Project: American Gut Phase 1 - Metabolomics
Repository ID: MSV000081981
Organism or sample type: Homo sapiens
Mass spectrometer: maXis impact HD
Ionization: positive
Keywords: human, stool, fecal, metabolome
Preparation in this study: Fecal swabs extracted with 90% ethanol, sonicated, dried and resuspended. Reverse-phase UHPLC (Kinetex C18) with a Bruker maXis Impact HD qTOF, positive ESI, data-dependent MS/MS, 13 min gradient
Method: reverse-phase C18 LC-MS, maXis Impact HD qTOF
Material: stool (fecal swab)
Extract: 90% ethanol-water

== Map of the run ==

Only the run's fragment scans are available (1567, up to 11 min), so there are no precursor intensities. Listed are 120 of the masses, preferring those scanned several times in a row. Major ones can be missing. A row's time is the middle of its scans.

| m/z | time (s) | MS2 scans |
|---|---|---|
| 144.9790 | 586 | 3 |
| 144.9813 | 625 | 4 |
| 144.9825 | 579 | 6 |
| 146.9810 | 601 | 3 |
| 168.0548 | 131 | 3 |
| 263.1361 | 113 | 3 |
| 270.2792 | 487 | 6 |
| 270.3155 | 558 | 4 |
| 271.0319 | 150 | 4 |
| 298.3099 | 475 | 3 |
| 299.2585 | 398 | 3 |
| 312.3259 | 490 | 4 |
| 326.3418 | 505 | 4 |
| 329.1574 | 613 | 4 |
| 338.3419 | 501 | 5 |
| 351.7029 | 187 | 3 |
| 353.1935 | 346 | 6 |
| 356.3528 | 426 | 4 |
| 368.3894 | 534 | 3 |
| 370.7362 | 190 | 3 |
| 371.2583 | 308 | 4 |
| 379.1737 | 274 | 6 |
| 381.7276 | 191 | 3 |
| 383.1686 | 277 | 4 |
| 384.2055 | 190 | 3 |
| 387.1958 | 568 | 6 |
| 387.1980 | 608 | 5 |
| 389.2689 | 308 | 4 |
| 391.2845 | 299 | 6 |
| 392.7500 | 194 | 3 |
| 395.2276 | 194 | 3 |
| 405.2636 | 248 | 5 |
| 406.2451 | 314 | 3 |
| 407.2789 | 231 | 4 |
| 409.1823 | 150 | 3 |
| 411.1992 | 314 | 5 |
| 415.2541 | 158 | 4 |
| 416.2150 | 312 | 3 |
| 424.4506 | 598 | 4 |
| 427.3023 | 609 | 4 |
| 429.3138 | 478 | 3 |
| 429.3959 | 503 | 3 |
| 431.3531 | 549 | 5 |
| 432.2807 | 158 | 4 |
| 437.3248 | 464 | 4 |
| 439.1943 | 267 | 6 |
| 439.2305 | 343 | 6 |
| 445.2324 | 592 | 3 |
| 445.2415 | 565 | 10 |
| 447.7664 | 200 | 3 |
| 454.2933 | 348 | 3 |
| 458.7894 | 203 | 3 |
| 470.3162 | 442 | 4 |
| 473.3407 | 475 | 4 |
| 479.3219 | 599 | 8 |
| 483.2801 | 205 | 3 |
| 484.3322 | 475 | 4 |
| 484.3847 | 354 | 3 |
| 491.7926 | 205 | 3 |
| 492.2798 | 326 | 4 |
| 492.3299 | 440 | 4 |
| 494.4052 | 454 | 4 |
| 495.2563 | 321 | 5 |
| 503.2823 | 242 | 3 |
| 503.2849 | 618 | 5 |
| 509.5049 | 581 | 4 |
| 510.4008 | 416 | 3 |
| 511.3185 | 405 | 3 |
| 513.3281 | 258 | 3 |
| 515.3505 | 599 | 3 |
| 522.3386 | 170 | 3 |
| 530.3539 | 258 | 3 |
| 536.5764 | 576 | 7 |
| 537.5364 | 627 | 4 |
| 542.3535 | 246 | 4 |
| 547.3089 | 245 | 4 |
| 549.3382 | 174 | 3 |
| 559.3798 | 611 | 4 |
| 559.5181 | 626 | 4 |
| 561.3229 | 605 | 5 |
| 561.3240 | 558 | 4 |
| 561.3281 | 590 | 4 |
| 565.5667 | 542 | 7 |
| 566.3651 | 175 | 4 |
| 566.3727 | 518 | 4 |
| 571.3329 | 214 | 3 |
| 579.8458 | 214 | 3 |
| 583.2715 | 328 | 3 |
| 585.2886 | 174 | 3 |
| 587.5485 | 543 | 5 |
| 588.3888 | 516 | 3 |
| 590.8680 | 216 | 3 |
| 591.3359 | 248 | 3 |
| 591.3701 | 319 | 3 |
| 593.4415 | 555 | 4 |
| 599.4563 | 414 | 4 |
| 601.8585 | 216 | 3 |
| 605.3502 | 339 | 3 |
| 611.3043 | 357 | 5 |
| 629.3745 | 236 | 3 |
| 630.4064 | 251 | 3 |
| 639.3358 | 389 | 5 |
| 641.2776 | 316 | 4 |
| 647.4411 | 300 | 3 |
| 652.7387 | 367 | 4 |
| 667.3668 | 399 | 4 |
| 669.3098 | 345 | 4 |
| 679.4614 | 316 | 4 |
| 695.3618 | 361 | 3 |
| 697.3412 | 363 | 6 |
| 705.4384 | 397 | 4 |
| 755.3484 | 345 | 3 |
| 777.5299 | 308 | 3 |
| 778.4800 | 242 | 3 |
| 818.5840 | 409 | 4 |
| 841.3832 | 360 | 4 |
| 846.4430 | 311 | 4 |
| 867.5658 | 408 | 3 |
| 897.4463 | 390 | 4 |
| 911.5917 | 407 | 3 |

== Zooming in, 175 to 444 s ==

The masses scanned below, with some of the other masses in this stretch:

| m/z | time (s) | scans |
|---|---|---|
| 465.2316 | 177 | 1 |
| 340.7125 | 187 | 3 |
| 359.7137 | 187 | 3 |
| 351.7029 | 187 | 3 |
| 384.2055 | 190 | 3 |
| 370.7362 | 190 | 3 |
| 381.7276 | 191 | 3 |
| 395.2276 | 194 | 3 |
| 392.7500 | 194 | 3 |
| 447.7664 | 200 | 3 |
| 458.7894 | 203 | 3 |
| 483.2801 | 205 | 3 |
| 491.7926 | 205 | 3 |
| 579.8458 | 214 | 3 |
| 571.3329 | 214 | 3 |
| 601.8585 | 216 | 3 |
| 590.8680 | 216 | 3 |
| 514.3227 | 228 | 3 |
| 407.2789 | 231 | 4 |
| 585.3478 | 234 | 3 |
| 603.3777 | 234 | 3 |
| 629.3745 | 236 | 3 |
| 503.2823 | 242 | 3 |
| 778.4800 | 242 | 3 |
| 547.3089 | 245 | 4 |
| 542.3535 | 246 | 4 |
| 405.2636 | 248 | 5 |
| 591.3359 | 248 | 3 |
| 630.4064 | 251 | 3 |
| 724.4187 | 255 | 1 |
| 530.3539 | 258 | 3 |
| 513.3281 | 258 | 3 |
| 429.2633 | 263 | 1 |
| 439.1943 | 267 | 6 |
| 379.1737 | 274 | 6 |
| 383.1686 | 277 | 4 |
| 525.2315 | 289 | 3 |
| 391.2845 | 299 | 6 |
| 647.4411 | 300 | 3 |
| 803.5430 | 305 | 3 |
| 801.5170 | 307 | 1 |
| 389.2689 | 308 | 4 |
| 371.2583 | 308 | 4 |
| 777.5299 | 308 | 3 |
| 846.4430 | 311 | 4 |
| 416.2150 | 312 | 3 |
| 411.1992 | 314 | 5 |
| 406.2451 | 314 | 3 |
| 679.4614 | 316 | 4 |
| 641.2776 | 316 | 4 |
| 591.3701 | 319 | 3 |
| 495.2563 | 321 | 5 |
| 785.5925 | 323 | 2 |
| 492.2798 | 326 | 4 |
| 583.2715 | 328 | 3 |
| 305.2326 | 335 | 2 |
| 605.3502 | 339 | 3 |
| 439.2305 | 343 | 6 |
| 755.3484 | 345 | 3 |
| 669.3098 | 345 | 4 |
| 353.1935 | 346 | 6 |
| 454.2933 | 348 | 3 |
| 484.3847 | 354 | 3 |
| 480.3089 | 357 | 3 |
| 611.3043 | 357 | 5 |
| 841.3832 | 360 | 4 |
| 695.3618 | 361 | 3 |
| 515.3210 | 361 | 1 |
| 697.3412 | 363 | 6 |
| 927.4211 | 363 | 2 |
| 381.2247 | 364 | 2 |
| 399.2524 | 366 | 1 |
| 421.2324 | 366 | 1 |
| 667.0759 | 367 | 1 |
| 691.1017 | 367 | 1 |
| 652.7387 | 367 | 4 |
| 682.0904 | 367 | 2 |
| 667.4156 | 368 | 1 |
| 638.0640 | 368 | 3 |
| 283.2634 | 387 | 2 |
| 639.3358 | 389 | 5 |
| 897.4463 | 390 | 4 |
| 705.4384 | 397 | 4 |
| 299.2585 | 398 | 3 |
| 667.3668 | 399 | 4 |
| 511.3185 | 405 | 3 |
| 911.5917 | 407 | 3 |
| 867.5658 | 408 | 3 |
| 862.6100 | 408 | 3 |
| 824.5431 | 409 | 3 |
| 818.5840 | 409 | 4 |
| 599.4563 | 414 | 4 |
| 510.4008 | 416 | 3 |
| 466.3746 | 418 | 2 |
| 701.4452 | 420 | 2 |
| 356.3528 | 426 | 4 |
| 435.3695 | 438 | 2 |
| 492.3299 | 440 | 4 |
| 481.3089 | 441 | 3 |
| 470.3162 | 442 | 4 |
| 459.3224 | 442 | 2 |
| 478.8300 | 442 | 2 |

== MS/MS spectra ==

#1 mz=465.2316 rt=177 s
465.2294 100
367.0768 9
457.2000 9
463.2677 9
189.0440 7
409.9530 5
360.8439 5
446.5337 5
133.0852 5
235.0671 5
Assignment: Ion formula probably C19H38NaO11+. This ion alone may not settle the call.

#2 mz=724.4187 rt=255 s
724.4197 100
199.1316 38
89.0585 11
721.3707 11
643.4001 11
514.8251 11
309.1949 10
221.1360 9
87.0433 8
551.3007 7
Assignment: Fragments with one fitting formula: 89.0585 C4H9O2+, 87.0433 C4H7O2+. No formula scored well. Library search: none.

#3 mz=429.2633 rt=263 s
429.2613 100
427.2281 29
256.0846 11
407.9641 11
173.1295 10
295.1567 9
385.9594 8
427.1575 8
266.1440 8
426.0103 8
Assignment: Ion formula probably C24H38NaO5+. A better scan would help confirm this.

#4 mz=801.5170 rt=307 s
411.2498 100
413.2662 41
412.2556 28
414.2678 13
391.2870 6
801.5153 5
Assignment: Ion formula probably C48H72NaO8+. What was isolated is the M+2 isotope of that ion.

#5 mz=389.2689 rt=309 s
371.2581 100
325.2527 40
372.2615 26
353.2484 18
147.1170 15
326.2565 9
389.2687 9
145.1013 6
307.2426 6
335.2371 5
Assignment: The ion is C24H37O4+.
Peak assignments:
m/z 145.1013 C11H13+
m/z 147.1170 C11H15+
m/z 307.2426 C23H31+
m/z 325.2527 C23H33O+ (CH2O2 + H2O lost)
m/z 335.2371 C24H31O+ (3 H2O lost)
m/z 353.2484 C24H33O2+ (2 H2O lost)
m/z 371.2581 C24H35O3+ (H2O lost)
m/z 389.2687 C24H37O4+ (precursor)

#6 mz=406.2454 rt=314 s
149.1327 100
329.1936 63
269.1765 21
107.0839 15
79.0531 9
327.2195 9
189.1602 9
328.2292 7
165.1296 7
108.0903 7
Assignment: The ion is C19H36NO8+. Likely class: Carboxylic acids and derivatives.
Peak assignments:
m/z 79.0531 C6H7+
m/z 149.1327 C11H17+
m/z 269.1765 C18H23NO+•
m/z 329.1936 C17H29O6+ (C2H7NO2 lost)

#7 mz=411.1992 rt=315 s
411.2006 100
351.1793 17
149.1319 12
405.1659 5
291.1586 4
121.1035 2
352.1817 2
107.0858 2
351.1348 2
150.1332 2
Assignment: C19H32NaO8+; most likely C19H32O8 as [M+Na]+. No structure assigned.
Peak assignments:
m/z 107.0858 C8H11+
m/z 149.1319 C11H17+
m/z 291.1586 C17H23O4+
m/z 411.2006 C19H32NaO8+ (precursor)

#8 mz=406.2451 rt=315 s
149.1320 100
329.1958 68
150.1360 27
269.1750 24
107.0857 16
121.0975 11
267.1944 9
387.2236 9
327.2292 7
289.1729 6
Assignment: Comes out with scan 7, and together they fit one molecule, C19H32O8, as [M+Na]+ there and [M+NH4]+ here. The ion is then C19H36NO8+.
Peak assignments:
m/z 107.0857 C8H11+
m/z 149.1320 C11H17+
m/z 267.1944 C16H27O3+
m/z 269.1750 C15H25O4+
m/z 329.1958 C17H29O6+ (C2H7NO2 lost)

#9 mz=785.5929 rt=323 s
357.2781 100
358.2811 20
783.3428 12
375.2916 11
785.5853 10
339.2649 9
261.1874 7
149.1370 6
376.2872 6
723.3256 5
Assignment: The ion is C48H81O8+.
Peak assignments:
m/z 357.2781 C24H37O2+
m/z 785.5853 C48H81O8+ (precursor)

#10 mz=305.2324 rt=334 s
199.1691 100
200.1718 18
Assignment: C16H33O5+; most likely C16H32O5 as [M+H]+. No structure assigned.
Peak assignments:
m/z 199.1691 C12H23O2+
Ranked candidates for C16H32O5 [M+H]+:
2-[2-(2-hydroxyethoxy)ethoxy]ethyl decanoate, CCCCCCCCCC(=O)OCCOCCOCCO 48%
something else 52%

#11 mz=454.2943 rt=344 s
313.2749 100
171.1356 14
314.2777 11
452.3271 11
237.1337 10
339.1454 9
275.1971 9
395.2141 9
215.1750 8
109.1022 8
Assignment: lysophosphatidylethanolamine; LPE 16:0; C21H44NO7P; [M+H]+.
Peak assignments:
m/z 313.2749 C19H37O3+

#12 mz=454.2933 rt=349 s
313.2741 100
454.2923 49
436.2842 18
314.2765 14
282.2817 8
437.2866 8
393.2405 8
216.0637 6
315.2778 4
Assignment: [M+H]+ of LPE 16:0, C21H44NO7P (rule-based lipid annotation). Branching and the place of the chain on the backbone are not determined.
Peak assignments:
m/z 216.0637 C5H15NO6P+
m/z 313.2741 C19H37O3+
m/z 393.2405 C19H38O6P+ (C2H7NO lost)
m/z 454.2923 C21H45NO7P+ (precursor)

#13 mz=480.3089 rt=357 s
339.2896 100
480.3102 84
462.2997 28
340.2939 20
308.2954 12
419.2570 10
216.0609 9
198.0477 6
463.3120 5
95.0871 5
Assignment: lysophosphatidylethanolamine; LPE 18:1; C23H46NO7P; [M+H]+. The chain is known only by its carbons and double bonds.
Peak assignments:
m/z 308.2954 C20H38NO+
m/z 339.2896 C21H39O3+
m/z 419.2570 C21H40O6P+ (C2H7NO lost)
m/z 462.2997 C23H45NO6P+ (H2O lost)
m/z 480.3102 C23H47NO7P+ (precursor)

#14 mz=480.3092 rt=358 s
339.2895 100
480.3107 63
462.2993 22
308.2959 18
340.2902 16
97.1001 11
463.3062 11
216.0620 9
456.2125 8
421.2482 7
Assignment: lysophosphatidylethanolamine; LPE 18:1; C23H46NO7P; [M+H]+. Double-bond position and branching are not determined.
Peak assignments:
m/z 97.1001 C7H13+
m/z 216.0620 C5H15NO6P+
m/z 308.2959 C20H38NO+
m/z 339.2895 C21H39O3+
m/z 462.2993 C23H45NO6P+ (H2O lost)
m/z 480.3107 C23H47NO7P+ (precursor)

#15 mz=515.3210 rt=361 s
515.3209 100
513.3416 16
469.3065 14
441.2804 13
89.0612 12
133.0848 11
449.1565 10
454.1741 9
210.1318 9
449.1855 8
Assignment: No formula scored well. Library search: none.

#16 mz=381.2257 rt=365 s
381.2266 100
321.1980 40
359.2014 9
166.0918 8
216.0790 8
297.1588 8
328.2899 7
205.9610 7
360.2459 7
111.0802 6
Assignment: Ion formula probably C19H34NaO6+. A better scan would help confirm this.

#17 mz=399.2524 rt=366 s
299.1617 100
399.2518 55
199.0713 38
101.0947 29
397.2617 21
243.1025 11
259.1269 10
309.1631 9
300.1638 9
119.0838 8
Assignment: Tentatively Tri(butoxyethyl)phosphate, CCCCOCCOP(=O)(OCCOCCCC)OCCOCCCC (C18H39O7P, [M+H]+).
Peak assignments:
m/z 299.1617 C12H28O6P+
m/z 399.2518 C18H40O7P+ (precursor)
Ranked candidates for C18H39O7P [M+H]+:
Tri(butoxyethyl)phosphate, CCCCOCCOP(=O)(OCCOCCCC)OCCOCCCC 66%
tris[1-(2-methylpropoxy)ethyl] phosphate, CC(C)COC(C)OP(=O)(OC(C)OCC(C)C)OC(C)OCC(C)C 4%
something else 30%

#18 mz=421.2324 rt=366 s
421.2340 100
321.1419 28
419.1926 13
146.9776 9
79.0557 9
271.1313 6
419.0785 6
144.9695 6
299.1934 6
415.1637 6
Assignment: Elutes with scan 17, and the two masses fit one molecule, C18H39O7P, as [M+H]+ there and [M+Na]+ here. [M+Na]+ of C18H39O7P; a weak lead is Tri(butoxyethyl)phosphate, CCCCOCCOP(=O)(OCCOCCCC)OCCOCCCC or something close to it.

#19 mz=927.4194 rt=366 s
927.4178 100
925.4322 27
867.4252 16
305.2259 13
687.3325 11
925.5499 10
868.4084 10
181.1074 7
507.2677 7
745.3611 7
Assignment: Ion formula probably C43H68NaO20+. A better scan would help confirm this.
Peak assignments:
m/z 181.1074 C7H17O5+
m/z 305.2259 C23H29+
m/z 687.3325 C35H52NaO12+
m/z 867.4252 C40H67O20+ (C3HNa lost)
m/z 927.4178 C43H68NaO20+ (precursor)

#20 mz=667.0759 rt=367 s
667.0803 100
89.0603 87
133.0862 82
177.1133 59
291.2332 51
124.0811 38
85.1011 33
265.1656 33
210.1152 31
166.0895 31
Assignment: Fragments with one fitting formula: 133.0862 C6H13O3+, 89.0603 C4H9O2+, 85.1011 C6H13+. No formula scored well. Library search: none.

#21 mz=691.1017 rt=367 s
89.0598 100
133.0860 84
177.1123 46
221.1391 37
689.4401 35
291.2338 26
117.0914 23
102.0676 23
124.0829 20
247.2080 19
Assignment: Fragments with one fitting formula: 133.0860 C6H13O3+, 117.0914 C6H13O2+, 89.0598 C4H9O2+. No formula scored well. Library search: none.

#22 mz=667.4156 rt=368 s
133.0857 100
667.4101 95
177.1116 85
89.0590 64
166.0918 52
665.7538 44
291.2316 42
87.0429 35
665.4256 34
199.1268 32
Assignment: Fragments with one fitting formula: 89.0590 C4H9O2+, 87.0429 C4H7O2+. No formula scored well. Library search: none.

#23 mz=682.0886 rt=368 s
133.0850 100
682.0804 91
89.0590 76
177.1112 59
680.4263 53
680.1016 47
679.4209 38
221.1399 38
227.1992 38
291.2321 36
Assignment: Fragments with one fitting formula: 89.0590 C4H9O2+. No formula scored well. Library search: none.

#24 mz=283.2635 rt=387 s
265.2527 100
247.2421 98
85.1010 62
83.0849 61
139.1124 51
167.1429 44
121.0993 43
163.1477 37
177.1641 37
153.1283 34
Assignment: The ion is C18H35O2+.
Peak assignments:
m/z 83.0849 C6H11+
m/z 85.1010 C6H13+
m/z 139.1124 C9H15O+
m/z 167.1429 C11H19O+
m/z 247.2421 C18H31+ (2 H2O lost)
m/z 265.2527 C18H33O+ (H2O lost)

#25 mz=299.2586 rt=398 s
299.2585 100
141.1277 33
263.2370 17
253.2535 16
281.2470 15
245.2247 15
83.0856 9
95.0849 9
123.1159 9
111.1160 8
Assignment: The ion is C18H35O3+.
Peak assignments:
m/z 83.0856 C6H11+
m/z 95.0849 C7H11+
m/z 111.1160 C8H15+
m/z 123.1159 C9H15+
m/z 141.1277 C9H17O+
m/z 245.2247 C18H29+ (3 H2O lost)
m/z 253.2535 C17H33O+ (CH2O2 lost)
m/z 263.2370 C18H31O+ (2 H2O lost)
m/z 281.2470 C18H33O2+ (H2O lost)
m/z 299.2585 C18H35O3+ (precursor)

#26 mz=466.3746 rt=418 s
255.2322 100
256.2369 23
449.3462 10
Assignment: [M+NH4]+ of C24H48O7; a weak lead is CCCCCCCCCCCCCC(=O)OCCOCCOCCOCCOCCO or something close to it.
Peak assignments:
m/z 255.2322 C16H31O2+
m/z 449.3462 C24H49O7+ (NH3 lost)

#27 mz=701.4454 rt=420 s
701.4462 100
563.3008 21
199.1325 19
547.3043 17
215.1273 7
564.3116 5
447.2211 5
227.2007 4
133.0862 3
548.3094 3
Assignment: C35H66NaO12+; most likely C35H66O12 as [M+Na]+. No structure assigned. This ion alone may not settle the call.
Peak assignments:
m/z 133.0862 C6H13O3+
m/z 199.1325 C11H19O3+
m/z 215.1273 C11H19O4+
m/z 227.2007 C14H27O2+
m/z 563.3008 C25H48NaO12+
m/z 701.4462 C35H66NaO12+ (precursor)

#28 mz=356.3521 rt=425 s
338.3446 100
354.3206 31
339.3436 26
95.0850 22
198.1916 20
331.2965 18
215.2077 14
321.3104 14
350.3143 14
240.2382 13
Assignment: The ion is C22H46NO2+. Some main peaks are unassigned, so the spectrum may be mixed.

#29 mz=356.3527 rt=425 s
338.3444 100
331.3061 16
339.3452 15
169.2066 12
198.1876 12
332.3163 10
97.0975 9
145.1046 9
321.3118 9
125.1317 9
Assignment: The ion is C22H46NO2+.

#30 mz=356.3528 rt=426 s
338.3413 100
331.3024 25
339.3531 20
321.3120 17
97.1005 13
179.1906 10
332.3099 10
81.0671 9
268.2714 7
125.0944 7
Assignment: The ion is C22H46NO2+.
Peak assignments:
m/z 97.1005 C7H13+
m/z 338.3413 C22H44NO+ (H2O lost)

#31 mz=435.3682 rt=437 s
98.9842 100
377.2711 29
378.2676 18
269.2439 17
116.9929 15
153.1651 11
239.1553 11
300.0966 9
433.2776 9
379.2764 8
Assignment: Ion formula probably C24H51O6+. A better scan would help confirm this. Some main peaks are unassigned, so the spectrum may be mixed.

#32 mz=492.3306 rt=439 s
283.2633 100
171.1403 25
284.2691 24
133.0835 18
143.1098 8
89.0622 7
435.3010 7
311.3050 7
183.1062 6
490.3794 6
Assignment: Ion formula probably C28H46NO6+. A better scan would help confirm this.
Peak assignments:
m/z 283.2633 C18H35O2+

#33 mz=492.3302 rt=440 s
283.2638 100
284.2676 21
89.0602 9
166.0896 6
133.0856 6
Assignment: Ion formula probably C28H46NO6+. A better scan would help confirm this.
Peak assignments:
m/z 283.2638 C18H35O2+

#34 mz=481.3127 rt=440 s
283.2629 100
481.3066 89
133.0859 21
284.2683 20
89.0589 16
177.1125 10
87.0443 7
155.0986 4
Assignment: Fragments with one fitting formula: 133.0859 C6H13O3+, 89.0589 C4H9O2+, 87.0443 C4H7O2+. No formula scored well. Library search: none.

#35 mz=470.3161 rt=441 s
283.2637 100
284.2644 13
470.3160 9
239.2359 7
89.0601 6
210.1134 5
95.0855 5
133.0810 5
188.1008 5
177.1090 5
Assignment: Fragments with one fitting formula: 95.0855 C7H11+, 89.0601 C4H9O2+. No formula scored well. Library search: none.

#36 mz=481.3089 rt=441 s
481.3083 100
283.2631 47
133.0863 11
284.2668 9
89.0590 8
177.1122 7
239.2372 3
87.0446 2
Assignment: Fragments with one fitting formula: 133.0863 C6H13O3+, 89.0590 C4H9O2+. No formula scored well. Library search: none.

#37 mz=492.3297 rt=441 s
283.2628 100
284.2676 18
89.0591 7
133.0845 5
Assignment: Ion formula probably C28H46NO6+. A better scan would help confirm this.
Peak assignments:
m/z 283.2628 C18H35O2+

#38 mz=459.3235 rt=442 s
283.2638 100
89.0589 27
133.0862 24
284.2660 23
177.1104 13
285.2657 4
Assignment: Fragments with one fitting formula: 133.0862 C6H13O3+, 89.0589 C4H9O2+. No formula scored well. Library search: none.

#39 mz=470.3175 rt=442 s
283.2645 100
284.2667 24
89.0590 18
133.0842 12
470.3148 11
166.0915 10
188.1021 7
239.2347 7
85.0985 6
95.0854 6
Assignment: Fragments with one fitting formula: 95.0854 C7H11+, 89.0590 C4H9O2+. No formula scored well. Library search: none.

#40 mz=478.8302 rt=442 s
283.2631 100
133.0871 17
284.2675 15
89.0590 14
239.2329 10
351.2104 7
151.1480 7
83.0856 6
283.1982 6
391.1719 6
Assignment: Fragments with one fitting formula: 151.1480 C11H19+, 89.0590 C4H9O2+, 83.0856 C6H11+. No formula scored well. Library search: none.

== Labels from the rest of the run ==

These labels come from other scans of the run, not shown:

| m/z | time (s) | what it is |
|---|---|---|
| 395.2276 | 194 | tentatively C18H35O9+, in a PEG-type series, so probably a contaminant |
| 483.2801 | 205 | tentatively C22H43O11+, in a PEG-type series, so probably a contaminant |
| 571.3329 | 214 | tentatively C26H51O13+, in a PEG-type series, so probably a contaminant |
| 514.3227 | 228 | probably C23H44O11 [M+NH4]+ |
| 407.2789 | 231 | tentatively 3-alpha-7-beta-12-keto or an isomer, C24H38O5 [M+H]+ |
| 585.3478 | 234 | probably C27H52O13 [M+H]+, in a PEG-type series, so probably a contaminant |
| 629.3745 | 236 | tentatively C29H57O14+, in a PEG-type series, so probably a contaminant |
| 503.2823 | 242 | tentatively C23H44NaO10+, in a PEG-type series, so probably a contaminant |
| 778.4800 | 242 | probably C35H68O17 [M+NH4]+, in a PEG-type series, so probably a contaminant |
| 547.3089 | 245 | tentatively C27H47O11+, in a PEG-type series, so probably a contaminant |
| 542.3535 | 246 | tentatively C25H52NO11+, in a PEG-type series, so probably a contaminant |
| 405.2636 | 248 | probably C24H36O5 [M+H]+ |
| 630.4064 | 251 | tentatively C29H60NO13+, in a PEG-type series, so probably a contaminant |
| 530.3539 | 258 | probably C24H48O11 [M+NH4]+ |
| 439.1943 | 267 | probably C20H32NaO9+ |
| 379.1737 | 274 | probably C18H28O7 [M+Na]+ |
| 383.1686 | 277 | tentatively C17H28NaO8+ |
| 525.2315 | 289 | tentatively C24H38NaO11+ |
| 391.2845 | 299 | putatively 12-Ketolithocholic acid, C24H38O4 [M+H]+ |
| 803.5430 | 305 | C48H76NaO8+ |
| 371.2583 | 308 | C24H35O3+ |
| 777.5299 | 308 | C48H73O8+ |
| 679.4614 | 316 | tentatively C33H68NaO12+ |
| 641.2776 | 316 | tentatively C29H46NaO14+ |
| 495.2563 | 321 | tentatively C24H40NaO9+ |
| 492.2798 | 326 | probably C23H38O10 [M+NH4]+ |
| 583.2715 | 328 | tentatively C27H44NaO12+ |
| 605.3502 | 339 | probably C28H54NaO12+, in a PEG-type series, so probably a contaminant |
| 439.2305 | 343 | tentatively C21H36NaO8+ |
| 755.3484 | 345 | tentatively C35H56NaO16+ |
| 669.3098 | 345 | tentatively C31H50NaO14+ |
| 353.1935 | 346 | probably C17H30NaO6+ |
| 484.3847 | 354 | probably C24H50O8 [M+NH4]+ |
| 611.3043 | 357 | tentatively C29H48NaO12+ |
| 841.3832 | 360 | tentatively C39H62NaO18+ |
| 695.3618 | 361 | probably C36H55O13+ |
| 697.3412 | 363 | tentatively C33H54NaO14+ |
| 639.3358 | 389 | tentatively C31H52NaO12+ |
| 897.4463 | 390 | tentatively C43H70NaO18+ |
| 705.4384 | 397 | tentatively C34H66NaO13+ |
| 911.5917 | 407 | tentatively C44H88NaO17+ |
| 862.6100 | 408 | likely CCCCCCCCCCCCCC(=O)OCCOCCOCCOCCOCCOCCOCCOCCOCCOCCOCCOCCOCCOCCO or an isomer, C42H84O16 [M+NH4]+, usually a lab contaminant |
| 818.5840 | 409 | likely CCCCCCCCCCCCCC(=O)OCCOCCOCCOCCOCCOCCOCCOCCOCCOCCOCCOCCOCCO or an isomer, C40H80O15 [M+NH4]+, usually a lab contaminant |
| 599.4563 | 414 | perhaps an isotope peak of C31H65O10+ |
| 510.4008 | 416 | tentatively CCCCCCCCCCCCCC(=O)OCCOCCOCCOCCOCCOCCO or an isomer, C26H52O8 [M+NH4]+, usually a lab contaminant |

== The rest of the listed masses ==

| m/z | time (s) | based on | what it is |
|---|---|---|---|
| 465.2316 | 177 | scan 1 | tentatively C19H38NaO11+ |
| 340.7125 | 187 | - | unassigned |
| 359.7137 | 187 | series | likely a PEG-type polymer or detergent, one of a series 44.026 Da apart in neutral mass |
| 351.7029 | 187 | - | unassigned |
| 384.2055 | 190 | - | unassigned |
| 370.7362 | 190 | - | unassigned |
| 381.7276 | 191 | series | likely a PEG-type polymer or detergent, one of a series 44.026 Da apart in neutral mass |
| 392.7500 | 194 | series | likely a PEG-type polymer or detergent, one of a series 44.026 Da apart in neutral mass |
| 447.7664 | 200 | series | likely a PEG-type polymer or detergent, one of a series 44.026 Da apart in neutral mass |
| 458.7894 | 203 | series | likely a PEG-type polymer or detergent, one of a series 44.026 Da apart in neutral mass |
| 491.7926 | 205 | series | likely a PEG-type polymer or detergent, one of a series 44.026 Da apart in neutral mass |
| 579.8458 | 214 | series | likely a PEG-type polymer or detergent, one of a series 44.026 Da apart in neutral mass |
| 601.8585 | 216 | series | likely a PEG-type polymer or detergent, one of a series 44.026 Da apart in neutral mass |
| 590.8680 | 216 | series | likely a PEG-type polymer or detergent, one of a series 44.026 Da apart in neutral mass |
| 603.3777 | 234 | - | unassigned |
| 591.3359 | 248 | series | likely a PEG-type polymer or detergent, one of a series 44.026 Da apart in neutral mass |
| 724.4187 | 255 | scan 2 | unassigned |
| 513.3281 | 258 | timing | probably [M+H]+ of the molecule that gives 530.3539 (C24H48O11) |
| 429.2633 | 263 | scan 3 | tentatively C24H38NaO5+ |
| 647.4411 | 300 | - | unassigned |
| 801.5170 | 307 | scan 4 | perhaps an isotope peak of C48H72NaO8+ |
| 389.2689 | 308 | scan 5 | C24H37O4+ |
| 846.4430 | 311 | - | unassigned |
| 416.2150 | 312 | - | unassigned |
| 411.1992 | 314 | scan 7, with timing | probably [M+Na]+ of the molecule that gives 406.2451 (C19H32O8) |
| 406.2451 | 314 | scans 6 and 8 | probably C19H32O8 [M+NH4]+ |
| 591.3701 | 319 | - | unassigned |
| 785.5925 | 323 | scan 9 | C48H81O8+ |
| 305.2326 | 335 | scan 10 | probably C16H32O5 [M+H]+ |
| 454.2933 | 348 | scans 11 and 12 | LPE 16:0, C21H44NO7P [M+H]+ |
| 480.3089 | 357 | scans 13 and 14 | LPE 18:1, C23H46NO7P [M+H]+ |
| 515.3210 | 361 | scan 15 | unassigned |
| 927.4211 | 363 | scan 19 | tentatively C43H68NaO20+ |
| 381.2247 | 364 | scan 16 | tentatively C19H34NaO6+ |
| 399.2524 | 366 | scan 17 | tentatively Tri(butoxyethyl)phosphate, C18H39O7P [M+H]+, usually a lab contaminant |
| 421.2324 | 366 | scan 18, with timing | probably [M+Na]+ of the molecule that gives 399.2524 (tentatively Tri(butoxyethyl)phosphate), usually a lab contaminant |
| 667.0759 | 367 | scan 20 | unassigned |
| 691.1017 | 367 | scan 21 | unassigned |
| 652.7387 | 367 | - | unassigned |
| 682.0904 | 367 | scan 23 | unassigned |
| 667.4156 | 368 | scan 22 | unassigned |
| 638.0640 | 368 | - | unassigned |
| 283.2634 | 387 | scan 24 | C18H35O2+ |
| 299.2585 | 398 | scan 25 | C18H35O3+ |
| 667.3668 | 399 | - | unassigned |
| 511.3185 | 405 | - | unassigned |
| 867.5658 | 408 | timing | probably [M+Na]+ of the molecule that gives 862.6100 (C42H84O16), usually a lab contaminant |
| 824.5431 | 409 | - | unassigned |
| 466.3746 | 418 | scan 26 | tentatively CCCCCCCCCCCCCC(=O)OCCOCCOCCOCCOCCO or an isomer, C24H48O7 [M+NH4]+, usually a lab contaminant |
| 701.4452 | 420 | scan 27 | probably C35H66O12 [M+Na]+ |
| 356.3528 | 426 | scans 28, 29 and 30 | probably C22H46NO2+ (the spectrum may be mixed) |
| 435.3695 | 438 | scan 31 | tentatively C24H51O6+ (the spectrum may be mixed) |
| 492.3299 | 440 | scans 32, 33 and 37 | tentatively C28H46NO6+ |
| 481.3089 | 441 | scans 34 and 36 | unassigned |
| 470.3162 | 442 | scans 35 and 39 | unassigned |
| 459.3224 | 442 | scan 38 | unassigned |
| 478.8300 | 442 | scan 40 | unassigned |

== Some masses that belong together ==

- At 258 s, 2 masses probably come from one molecule, C24H48O11: 530.3539 [M+NH4]+ and 513.3281 [M+H]+.
- At 314 s, 2 masses probably come from one molecule, C19H32O8: 406.2451 [M+NH4]+ and 411.1992 [M+Na]+.
- At 366 s, 2 masses probably come from one molecule, tentatively Tri(butoxyethyl)phosphate (C18H39O7P), usually a lab contaminant: 399.2524 [M+H]+ and 421.2324 [M+Na]+.
- At 408 s, 2 masses probably come from one molecule, likely CCCCCCCCCCCCCC(=O)OCCOCCOCCOCCOCCOCCOCCOCCOCCOCCOCCOCCOCCOCCO or an isomer (C42H84O16), usually a lab contaminant: 862.6100 [M+NH4]+ and 867.5658 [M+Na]+.